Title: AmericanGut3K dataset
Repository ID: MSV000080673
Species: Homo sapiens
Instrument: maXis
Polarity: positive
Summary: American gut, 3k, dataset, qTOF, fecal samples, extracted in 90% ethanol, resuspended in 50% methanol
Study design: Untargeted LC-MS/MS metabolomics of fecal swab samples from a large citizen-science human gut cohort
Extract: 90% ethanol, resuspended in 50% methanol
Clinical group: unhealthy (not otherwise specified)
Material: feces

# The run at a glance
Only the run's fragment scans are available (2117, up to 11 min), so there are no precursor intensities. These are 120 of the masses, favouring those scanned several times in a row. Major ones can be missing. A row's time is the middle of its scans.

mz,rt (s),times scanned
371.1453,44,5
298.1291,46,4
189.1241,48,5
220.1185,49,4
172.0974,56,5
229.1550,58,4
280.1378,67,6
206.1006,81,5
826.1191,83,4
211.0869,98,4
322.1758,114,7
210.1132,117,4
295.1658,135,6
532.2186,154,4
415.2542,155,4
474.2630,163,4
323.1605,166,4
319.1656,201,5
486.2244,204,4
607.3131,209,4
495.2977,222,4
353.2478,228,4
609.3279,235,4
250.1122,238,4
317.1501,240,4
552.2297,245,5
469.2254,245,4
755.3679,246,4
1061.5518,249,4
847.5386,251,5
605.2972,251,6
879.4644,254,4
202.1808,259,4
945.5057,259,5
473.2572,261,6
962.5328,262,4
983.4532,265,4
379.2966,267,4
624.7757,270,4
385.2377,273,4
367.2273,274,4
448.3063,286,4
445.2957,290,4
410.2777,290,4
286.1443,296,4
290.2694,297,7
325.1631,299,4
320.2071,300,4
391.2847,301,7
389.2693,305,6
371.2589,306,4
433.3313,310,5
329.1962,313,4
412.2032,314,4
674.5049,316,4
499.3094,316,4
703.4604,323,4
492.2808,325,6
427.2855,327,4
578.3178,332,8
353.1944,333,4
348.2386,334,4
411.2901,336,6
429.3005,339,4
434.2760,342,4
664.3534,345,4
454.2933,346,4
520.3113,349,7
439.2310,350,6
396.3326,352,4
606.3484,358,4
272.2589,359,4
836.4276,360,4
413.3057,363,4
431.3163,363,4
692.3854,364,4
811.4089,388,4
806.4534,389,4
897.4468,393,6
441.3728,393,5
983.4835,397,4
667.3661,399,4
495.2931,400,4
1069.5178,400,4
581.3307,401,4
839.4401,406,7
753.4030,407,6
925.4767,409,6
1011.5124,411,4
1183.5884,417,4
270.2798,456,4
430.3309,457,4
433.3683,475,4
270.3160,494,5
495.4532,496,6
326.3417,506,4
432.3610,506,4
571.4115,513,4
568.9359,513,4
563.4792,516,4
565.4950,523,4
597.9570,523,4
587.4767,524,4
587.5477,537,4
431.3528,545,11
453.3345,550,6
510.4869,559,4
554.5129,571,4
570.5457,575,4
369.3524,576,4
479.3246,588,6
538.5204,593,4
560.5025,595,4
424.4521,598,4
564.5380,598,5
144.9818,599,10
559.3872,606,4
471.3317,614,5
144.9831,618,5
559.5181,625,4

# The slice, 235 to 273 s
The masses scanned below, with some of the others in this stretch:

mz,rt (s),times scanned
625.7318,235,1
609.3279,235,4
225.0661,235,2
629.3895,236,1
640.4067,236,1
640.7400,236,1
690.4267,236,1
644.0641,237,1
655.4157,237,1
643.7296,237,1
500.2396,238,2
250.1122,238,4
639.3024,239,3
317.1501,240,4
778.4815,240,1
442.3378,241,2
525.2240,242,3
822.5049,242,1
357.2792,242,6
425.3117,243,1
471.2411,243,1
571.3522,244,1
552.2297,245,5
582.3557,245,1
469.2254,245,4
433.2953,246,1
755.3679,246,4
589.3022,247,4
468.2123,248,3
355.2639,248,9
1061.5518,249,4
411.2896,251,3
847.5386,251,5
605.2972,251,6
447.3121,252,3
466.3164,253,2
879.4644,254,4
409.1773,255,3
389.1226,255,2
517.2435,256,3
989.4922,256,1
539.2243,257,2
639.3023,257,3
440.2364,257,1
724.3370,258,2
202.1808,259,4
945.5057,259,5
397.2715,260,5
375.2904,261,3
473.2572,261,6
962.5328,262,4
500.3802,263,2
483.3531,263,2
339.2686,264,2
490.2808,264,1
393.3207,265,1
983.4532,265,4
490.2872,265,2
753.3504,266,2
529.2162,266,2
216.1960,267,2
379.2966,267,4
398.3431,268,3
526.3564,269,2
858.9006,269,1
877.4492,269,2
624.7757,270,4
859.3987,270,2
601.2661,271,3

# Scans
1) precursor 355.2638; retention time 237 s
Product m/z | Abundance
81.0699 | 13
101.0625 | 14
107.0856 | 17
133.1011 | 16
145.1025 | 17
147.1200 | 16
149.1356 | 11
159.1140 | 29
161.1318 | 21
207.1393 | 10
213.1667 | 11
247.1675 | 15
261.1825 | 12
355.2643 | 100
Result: The ion is C24H35O2+.

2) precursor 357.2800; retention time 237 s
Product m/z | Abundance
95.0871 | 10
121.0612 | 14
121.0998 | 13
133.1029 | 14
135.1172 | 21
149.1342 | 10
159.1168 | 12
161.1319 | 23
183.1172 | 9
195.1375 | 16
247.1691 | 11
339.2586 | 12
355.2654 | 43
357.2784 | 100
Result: The ion is C24H37O2+.

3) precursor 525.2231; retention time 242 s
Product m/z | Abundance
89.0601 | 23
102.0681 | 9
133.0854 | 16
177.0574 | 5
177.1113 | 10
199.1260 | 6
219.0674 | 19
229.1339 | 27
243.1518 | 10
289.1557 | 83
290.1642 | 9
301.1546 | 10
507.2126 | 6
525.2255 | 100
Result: Small ions: 89.0601 C4H9O2+. Often a marker: 89.0601 (polyethylene glycol unit); isomers are possible.

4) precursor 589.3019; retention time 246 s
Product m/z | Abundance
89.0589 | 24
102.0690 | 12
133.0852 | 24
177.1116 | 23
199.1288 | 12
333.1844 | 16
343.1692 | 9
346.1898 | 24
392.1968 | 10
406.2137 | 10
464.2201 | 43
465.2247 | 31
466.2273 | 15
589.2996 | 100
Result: Likely formula C33H40N4O6 ([M+H]+, ion C33H41N4O6+).
Peak formulas, by exact mass: 589.2996 C33H41N4O6+ precursor; 465.2247 C28H33O6+ (loss of C5H8N4); 464.2201 C31H30NO3+; 392.1968 C23H26N3O3+ (loss of C10H15NO3); 346.1898 C22H24N3O+; 343.1692 C24H23O2+; 333.1844 C23H25O2+

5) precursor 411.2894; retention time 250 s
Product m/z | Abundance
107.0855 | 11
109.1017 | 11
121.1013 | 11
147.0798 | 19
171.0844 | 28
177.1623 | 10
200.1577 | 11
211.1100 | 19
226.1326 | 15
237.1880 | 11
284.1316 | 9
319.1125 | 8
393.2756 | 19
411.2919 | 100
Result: Small ions: 121.1013 C9H13+, 109.1017 C8H13+, 107.0855 C8H11+.

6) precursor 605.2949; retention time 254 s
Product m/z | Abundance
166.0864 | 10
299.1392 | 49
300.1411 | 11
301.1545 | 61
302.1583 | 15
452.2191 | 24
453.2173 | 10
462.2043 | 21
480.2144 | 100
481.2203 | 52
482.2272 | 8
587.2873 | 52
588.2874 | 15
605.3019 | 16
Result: Likely formula C33H40N4O7 ([M+H]+, ion C33H41N4O7+).
Peak formulas, by exact mass: 605.3019 C33H41N4O7+ precursor; 587.2873 C33H39N4O6+ (loss of H2O); 482.2272 C26H32N3O6+ (loss of C7H9NO); 481.2203 C28H33O7+ (loss of C5H8N4); 453.2173 C29H29N2O3+ (loss of C4H12N2O4); 301.1545 C17H21N2O3+; 299.1392 C17H19N2O3+; 166.0864 C9H12NO2+

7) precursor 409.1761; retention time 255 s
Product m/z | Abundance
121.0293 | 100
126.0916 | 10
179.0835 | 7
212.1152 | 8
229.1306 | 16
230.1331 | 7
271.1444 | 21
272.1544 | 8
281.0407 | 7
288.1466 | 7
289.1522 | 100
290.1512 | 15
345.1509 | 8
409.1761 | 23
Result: Likely formula C23H24N2O5 ([M+H]+, ion C23H25N2O5+).
Peak formulas, by exact mass: 409.1761 C23H25N2O5+ precursor; 290.1512 C17H22O4+•; 289.1522 C16H21N2O3+ (loss of C7H4O2); 271.1444 C16H19N2O2+ (loss of C7H6O3); 126.0916 C7H12NO+

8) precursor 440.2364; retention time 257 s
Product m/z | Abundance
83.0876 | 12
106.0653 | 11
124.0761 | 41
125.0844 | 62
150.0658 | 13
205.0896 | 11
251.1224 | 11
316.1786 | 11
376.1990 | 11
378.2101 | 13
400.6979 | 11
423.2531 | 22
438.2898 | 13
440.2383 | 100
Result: Small ions: 124.0761 C7H10NO+, 106.0653 C7H8N+.

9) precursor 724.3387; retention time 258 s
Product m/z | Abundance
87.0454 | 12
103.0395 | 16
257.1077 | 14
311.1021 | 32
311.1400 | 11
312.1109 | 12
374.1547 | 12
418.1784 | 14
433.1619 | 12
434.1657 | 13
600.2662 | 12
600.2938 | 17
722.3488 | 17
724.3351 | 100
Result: Small ions: 103.0395 C4H7O3+.

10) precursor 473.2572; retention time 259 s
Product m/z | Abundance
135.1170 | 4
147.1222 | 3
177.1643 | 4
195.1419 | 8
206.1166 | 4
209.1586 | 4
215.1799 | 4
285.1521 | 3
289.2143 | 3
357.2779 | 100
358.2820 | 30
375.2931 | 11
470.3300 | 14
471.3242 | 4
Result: Ion formula probably C24H41O7S+. A better scan would help confirm this. Much of the strong signal is not assigned to this ion.

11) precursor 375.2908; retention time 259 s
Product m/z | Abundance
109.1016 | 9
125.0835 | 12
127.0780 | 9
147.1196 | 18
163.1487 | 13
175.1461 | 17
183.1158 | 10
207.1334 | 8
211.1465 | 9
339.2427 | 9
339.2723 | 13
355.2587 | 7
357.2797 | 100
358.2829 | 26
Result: Ion formula probably C24H39O3+.
Peak formulas, by exact mass: 357.2797 C24H37O2+ (loss of H2O); 183.1158 C14H15+; 163.1487 C12H19+; 109.1016 C8H13+

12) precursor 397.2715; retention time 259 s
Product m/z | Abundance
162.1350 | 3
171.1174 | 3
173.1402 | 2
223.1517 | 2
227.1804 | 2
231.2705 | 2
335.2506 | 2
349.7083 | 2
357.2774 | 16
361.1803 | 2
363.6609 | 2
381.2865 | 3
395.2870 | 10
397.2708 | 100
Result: The ion is C24H38NaO3+. This ion alone may not settle the call.

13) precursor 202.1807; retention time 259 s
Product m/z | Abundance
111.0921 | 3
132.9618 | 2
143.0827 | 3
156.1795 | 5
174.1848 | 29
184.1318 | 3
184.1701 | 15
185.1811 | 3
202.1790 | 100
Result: Likely formula C11H23NO2 ([M+H]+, ion C11H24NO2+). A better scan would help confirm this.
Peak formulas, by exact mass: 202.1790 C11H24NO2+ precursor; 184.1701 C11H22NO+ (loss of H2O); 174.1848 C10H24NO+ (loss of CO)

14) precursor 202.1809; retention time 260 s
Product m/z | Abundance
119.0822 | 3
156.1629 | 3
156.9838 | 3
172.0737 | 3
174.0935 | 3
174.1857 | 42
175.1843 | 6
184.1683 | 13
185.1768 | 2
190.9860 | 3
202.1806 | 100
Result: Likely formula C11H23NO2 ([M+H]+, ion C11H24NO2+). A better scan would help confirm this.
Peak formulas, by exact mass: 202.1806 C11H24NO2+ precursor; 184.1683 C11H22NO+ (loss of H2O); 174.1857 C10H24NO+ (loss of CO)

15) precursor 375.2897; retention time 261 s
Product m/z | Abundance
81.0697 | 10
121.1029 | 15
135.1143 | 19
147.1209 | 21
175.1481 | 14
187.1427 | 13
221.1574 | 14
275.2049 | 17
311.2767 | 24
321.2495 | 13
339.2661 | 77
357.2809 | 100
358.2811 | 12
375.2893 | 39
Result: The ion is C24H39O3+.

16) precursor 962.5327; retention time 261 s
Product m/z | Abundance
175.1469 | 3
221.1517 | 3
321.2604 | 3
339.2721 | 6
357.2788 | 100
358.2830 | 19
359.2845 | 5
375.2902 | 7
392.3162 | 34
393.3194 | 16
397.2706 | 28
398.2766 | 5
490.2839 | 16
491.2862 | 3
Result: Ion formula probably C48H84NO14S2+. This ion alone may not settle the call.
Peak formulas, by exact mass: 397.2706 C26H37O3+; 357.2788 C24H37O2+; 339.2721 C21H39OS+

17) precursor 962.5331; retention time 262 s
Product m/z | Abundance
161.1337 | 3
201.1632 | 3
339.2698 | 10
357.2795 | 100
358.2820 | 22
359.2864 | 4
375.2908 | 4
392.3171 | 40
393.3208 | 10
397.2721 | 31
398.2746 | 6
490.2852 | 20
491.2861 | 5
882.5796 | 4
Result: Ion formula probably C48H84NO14S2+. This ion alone may not settle the call.
Peak formulas, by exact mass: 882.5796 C48H84NO11S+ (loss of SO3); 397.2721 C26H37O3+; 339.2698 C21H39OS+

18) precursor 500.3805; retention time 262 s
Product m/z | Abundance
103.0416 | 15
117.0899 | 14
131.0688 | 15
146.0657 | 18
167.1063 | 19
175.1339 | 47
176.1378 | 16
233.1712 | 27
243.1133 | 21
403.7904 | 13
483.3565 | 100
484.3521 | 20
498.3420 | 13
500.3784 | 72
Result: The ion is C24H54NO9+. A better scan would help confirm this.

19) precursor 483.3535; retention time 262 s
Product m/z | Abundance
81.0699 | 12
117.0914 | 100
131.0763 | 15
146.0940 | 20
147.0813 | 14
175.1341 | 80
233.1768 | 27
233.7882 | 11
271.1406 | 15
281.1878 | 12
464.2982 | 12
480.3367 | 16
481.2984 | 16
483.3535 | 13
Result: Likely PPG (8), CC(O)COC(C)COC(C)COC(C)COC(C)COC(C)COC(C)COC(C)CO (C24H50O9, [M+H]+).

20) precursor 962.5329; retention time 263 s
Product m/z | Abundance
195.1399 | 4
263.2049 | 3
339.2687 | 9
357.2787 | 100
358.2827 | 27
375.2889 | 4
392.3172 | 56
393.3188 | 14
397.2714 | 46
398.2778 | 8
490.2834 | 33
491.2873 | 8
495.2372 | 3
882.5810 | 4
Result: Ion formula probably C48H84NO14S2+. This ion alone may not settle the call.
Peak formulas, by exact mass: 397.2714 C26H37O3+; 357.2787 C24H37O2+

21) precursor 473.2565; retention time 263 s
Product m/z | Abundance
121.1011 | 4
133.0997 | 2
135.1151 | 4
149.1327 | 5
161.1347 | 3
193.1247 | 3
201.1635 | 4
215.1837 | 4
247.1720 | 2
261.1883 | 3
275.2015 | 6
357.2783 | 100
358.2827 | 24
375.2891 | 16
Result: The ion is C24H41O7S+. Much of the strong signal is not assigned to this ion.

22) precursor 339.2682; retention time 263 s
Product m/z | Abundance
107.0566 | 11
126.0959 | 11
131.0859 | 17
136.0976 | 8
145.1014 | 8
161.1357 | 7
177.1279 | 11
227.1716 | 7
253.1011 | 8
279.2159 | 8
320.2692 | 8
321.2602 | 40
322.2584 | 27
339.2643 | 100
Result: Small ions: 145.1014 C11H13+, 136.0976 C5H14NO3+, 131.0859 C10H11+.

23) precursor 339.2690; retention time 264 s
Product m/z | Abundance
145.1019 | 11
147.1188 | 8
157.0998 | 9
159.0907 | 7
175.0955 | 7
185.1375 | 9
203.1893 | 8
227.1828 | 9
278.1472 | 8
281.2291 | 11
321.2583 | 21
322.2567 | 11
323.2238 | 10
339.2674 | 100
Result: Precursor loses H2O to 321.2583. Small ions: 145.1019 C11H13+.

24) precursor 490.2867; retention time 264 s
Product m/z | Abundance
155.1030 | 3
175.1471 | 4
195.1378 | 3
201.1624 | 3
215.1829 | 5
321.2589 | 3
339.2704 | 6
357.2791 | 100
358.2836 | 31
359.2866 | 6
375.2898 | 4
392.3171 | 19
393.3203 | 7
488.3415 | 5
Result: Ion formula probably C24H44NO7S+. A better scan would help confirm this.
Peak formulas, by exact mass: 392.3171 C24H42NO3+ (loss of H2O4S); 357.2791 C21H41O2S+ (loss of C3H3NO5); 339.2704 C21H39OS+ (loss of C3H5NO6); 215.1829 C13H27S+; 175.1471 C13H19+

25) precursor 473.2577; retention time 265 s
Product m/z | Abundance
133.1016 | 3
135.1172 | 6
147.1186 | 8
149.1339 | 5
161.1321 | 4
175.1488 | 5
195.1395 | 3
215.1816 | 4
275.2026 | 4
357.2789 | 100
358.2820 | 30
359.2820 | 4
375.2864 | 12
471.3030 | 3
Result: The ion is C24H41O7S+. A better scan would help confirm this.

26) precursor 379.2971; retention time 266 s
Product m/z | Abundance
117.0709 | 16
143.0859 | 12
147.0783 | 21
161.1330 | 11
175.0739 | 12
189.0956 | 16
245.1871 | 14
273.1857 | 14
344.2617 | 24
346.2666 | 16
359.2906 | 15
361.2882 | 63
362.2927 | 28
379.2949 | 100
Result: Ion formula probably C22H39N2O3+. A better scan would help confirm this.

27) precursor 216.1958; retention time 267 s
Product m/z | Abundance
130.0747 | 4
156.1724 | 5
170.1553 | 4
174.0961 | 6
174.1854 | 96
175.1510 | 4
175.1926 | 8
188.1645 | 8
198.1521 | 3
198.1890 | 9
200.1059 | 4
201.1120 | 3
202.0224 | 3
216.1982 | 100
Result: Precursor loses C2H2O to 174.1854. Formula candidates: C12H26NO2+ 0.70. If C12H26NO2+: assigned product ions: 188.1645 C10H22NO2+, 174.1854 C10H24NO+.

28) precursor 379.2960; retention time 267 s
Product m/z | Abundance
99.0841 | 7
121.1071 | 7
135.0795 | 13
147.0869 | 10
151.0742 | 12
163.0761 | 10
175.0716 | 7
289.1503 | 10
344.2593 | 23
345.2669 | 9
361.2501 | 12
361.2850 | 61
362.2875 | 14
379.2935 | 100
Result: Ion formula probably C22H39N2O3+.
Peak formulas, by exact mass: 361.2850 C22H37N2O2+ (loss of H2O); 345.2669 C22H35NO2+•; 344.2593 C22H34NO2+ (loss of H2O + NH3); 151.0742 C9H11O2+; 135.0795 C9H11O+

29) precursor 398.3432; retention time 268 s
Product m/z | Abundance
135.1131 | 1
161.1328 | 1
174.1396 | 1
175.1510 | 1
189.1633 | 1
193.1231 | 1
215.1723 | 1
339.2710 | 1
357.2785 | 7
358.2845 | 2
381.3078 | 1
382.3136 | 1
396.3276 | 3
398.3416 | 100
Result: Ion formula probably C27H44NO+. A better scan would help confirm this.

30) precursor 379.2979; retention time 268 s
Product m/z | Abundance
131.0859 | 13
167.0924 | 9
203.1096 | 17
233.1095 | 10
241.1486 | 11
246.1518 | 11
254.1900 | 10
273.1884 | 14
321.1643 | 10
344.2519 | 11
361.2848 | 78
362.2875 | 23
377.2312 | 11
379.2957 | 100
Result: Ion formula probably C22H39N2O3+. A better scan would help confirm this.

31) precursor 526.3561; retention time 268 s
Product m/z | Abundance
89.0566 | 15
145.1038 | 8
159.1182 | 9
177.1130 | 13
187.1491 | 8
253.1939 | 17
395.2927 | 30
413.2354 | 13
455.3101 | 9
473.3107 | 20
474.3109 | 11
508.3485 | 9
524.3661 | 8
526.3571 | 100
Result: Unassigned.

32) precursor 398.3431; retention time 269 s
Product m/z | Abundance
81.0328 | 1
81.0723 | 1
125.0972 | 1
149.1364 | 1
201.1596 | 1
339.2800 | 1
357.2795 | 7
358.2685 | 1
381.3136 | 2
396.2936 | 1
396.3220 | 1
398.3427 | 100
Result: Ion formula probably C27H44NO+. A better scan would help confirm this.

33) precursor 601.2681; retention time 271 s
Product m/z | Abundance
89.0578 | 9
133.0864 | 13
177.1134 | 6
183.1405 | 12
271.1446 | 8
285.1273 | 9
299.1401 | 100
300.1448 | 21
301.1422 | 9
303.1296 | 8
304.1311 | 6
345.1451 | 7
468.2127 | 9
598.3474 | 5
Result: Likely formula C33H36N4O7 ([M+H]+, ion C33H37N4O7+). A better scan would help confirm this.
Peak formulas, by exact mass: 468.2127 C25H30N3O6+ (loss of C8H7NO); 345.1451 C18H21N2O5+; 303.1296 C11H19N4O6+; 299.1401 C17H19N2O3+; 285.1273 C21H17O+; 271.1446 C16H19N2O2+

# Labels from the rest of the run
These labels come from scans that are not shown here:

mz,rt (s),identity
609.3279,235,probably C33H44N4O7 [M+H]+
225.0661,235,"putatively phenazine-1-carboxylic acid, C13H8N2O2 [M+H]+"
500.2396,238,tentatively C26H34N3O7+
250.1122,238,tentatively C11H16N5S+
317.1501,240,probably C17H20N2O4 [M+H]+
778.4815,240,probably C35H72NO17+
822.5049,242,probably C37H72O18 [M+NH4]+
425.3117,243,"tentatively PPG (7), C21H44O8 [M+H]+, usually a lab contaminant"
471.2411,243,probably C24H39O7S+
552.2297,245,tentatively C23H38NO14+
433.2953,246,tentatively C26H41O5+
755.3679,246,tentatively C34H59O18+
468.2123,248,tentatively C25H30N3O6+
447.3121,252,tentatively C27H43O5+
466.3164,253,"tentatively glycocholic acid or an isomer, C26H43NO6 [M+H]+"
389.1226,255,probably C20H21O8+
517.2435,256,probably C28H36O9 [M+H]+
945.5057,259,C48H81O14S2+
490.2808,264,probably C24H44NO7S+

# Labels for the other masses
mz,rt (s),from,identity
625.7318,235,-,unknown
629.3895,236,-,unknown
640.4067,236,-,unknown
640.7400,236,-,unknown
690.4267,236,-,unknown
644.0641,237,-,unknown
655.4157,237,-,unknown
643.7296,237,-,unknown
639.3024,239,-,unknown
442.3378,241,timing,"probably [M+NH4]+ of the molecule that gives 425.3117 (tentatively PPG (7)), usually a lab contaminant"
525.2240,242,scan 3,unknown
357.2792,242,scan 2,probably C24H37O2+
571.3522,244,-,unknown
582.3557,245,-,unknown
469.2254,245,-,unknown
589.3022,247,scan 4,probably C33H40N4O6 [M+H]+
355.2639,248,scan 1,probably C24H35O2+
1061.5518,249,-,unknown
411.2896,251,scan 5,unknown
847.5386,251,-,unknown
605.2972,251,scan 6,probably C33H40N4O7 [M+H]+
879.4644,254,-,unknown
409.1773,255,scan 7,probably C23H24N2O5 [M+H]+
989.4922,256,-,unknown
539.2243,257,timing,probably [M+Na]+ of the molecule that gives 517.2435 (C28H36O9)
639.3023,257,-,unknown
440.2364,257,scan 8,unknown
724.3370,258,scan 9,unknown
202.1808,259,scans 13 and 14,probably C11H23NO2 [M+H]+
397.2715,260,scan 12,probably C24H38NaO3+
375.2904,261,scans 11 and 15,tentatively C24H39O3+
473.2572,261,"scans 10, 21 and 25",tentatively C24H41O7S+ (the spectrum may be mixed)
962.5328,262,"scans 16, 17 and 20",tentatively C48H84NO14S2+
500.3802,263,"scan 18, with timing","probably [M+NH4]+ of the molecule that gives 483.3531 (likely PPG (8)), usually a lab contaminant"
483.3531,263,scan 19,"likely PPG (8), C24H50O9 [M+H]+, usually a lab contaminant"
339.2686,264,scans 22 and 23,unknown
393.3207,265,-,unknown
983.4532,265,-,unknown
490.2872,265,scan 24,tentatively C24H44NO7S+
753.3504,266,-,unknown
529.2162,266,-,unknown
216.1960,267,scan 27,unknown
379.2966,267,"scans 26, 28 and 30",tentatively C22H39N2O3+
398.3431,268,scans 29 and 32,tentatively C27H44NO+
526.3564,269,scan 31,unknown
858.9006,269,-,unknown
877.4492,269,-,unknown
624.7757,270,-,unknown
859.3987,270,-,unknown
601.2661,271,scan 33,probably C33H36N4O7 [M+H]+

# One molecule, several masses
- At 243 s, 2 masses probably come from one molecule, tentatively PPG (7) (C21H44O8), usually a lab contaminant: 425.3117 [M+H]+ and 442.3378 [M+NH4]+.
- At 256 s, 2 masses probably come from one molecule, C28H36O9: 517.2435 [M+H]+ and 539.2243 [M+Na]+.
- At 263 s, 2 masses probably come from one molecule, likely PPG (8) (C24H50O9), usually a lab contaminant: 483.3531 [M+H]+ and 500.3802 [M+NH4]+.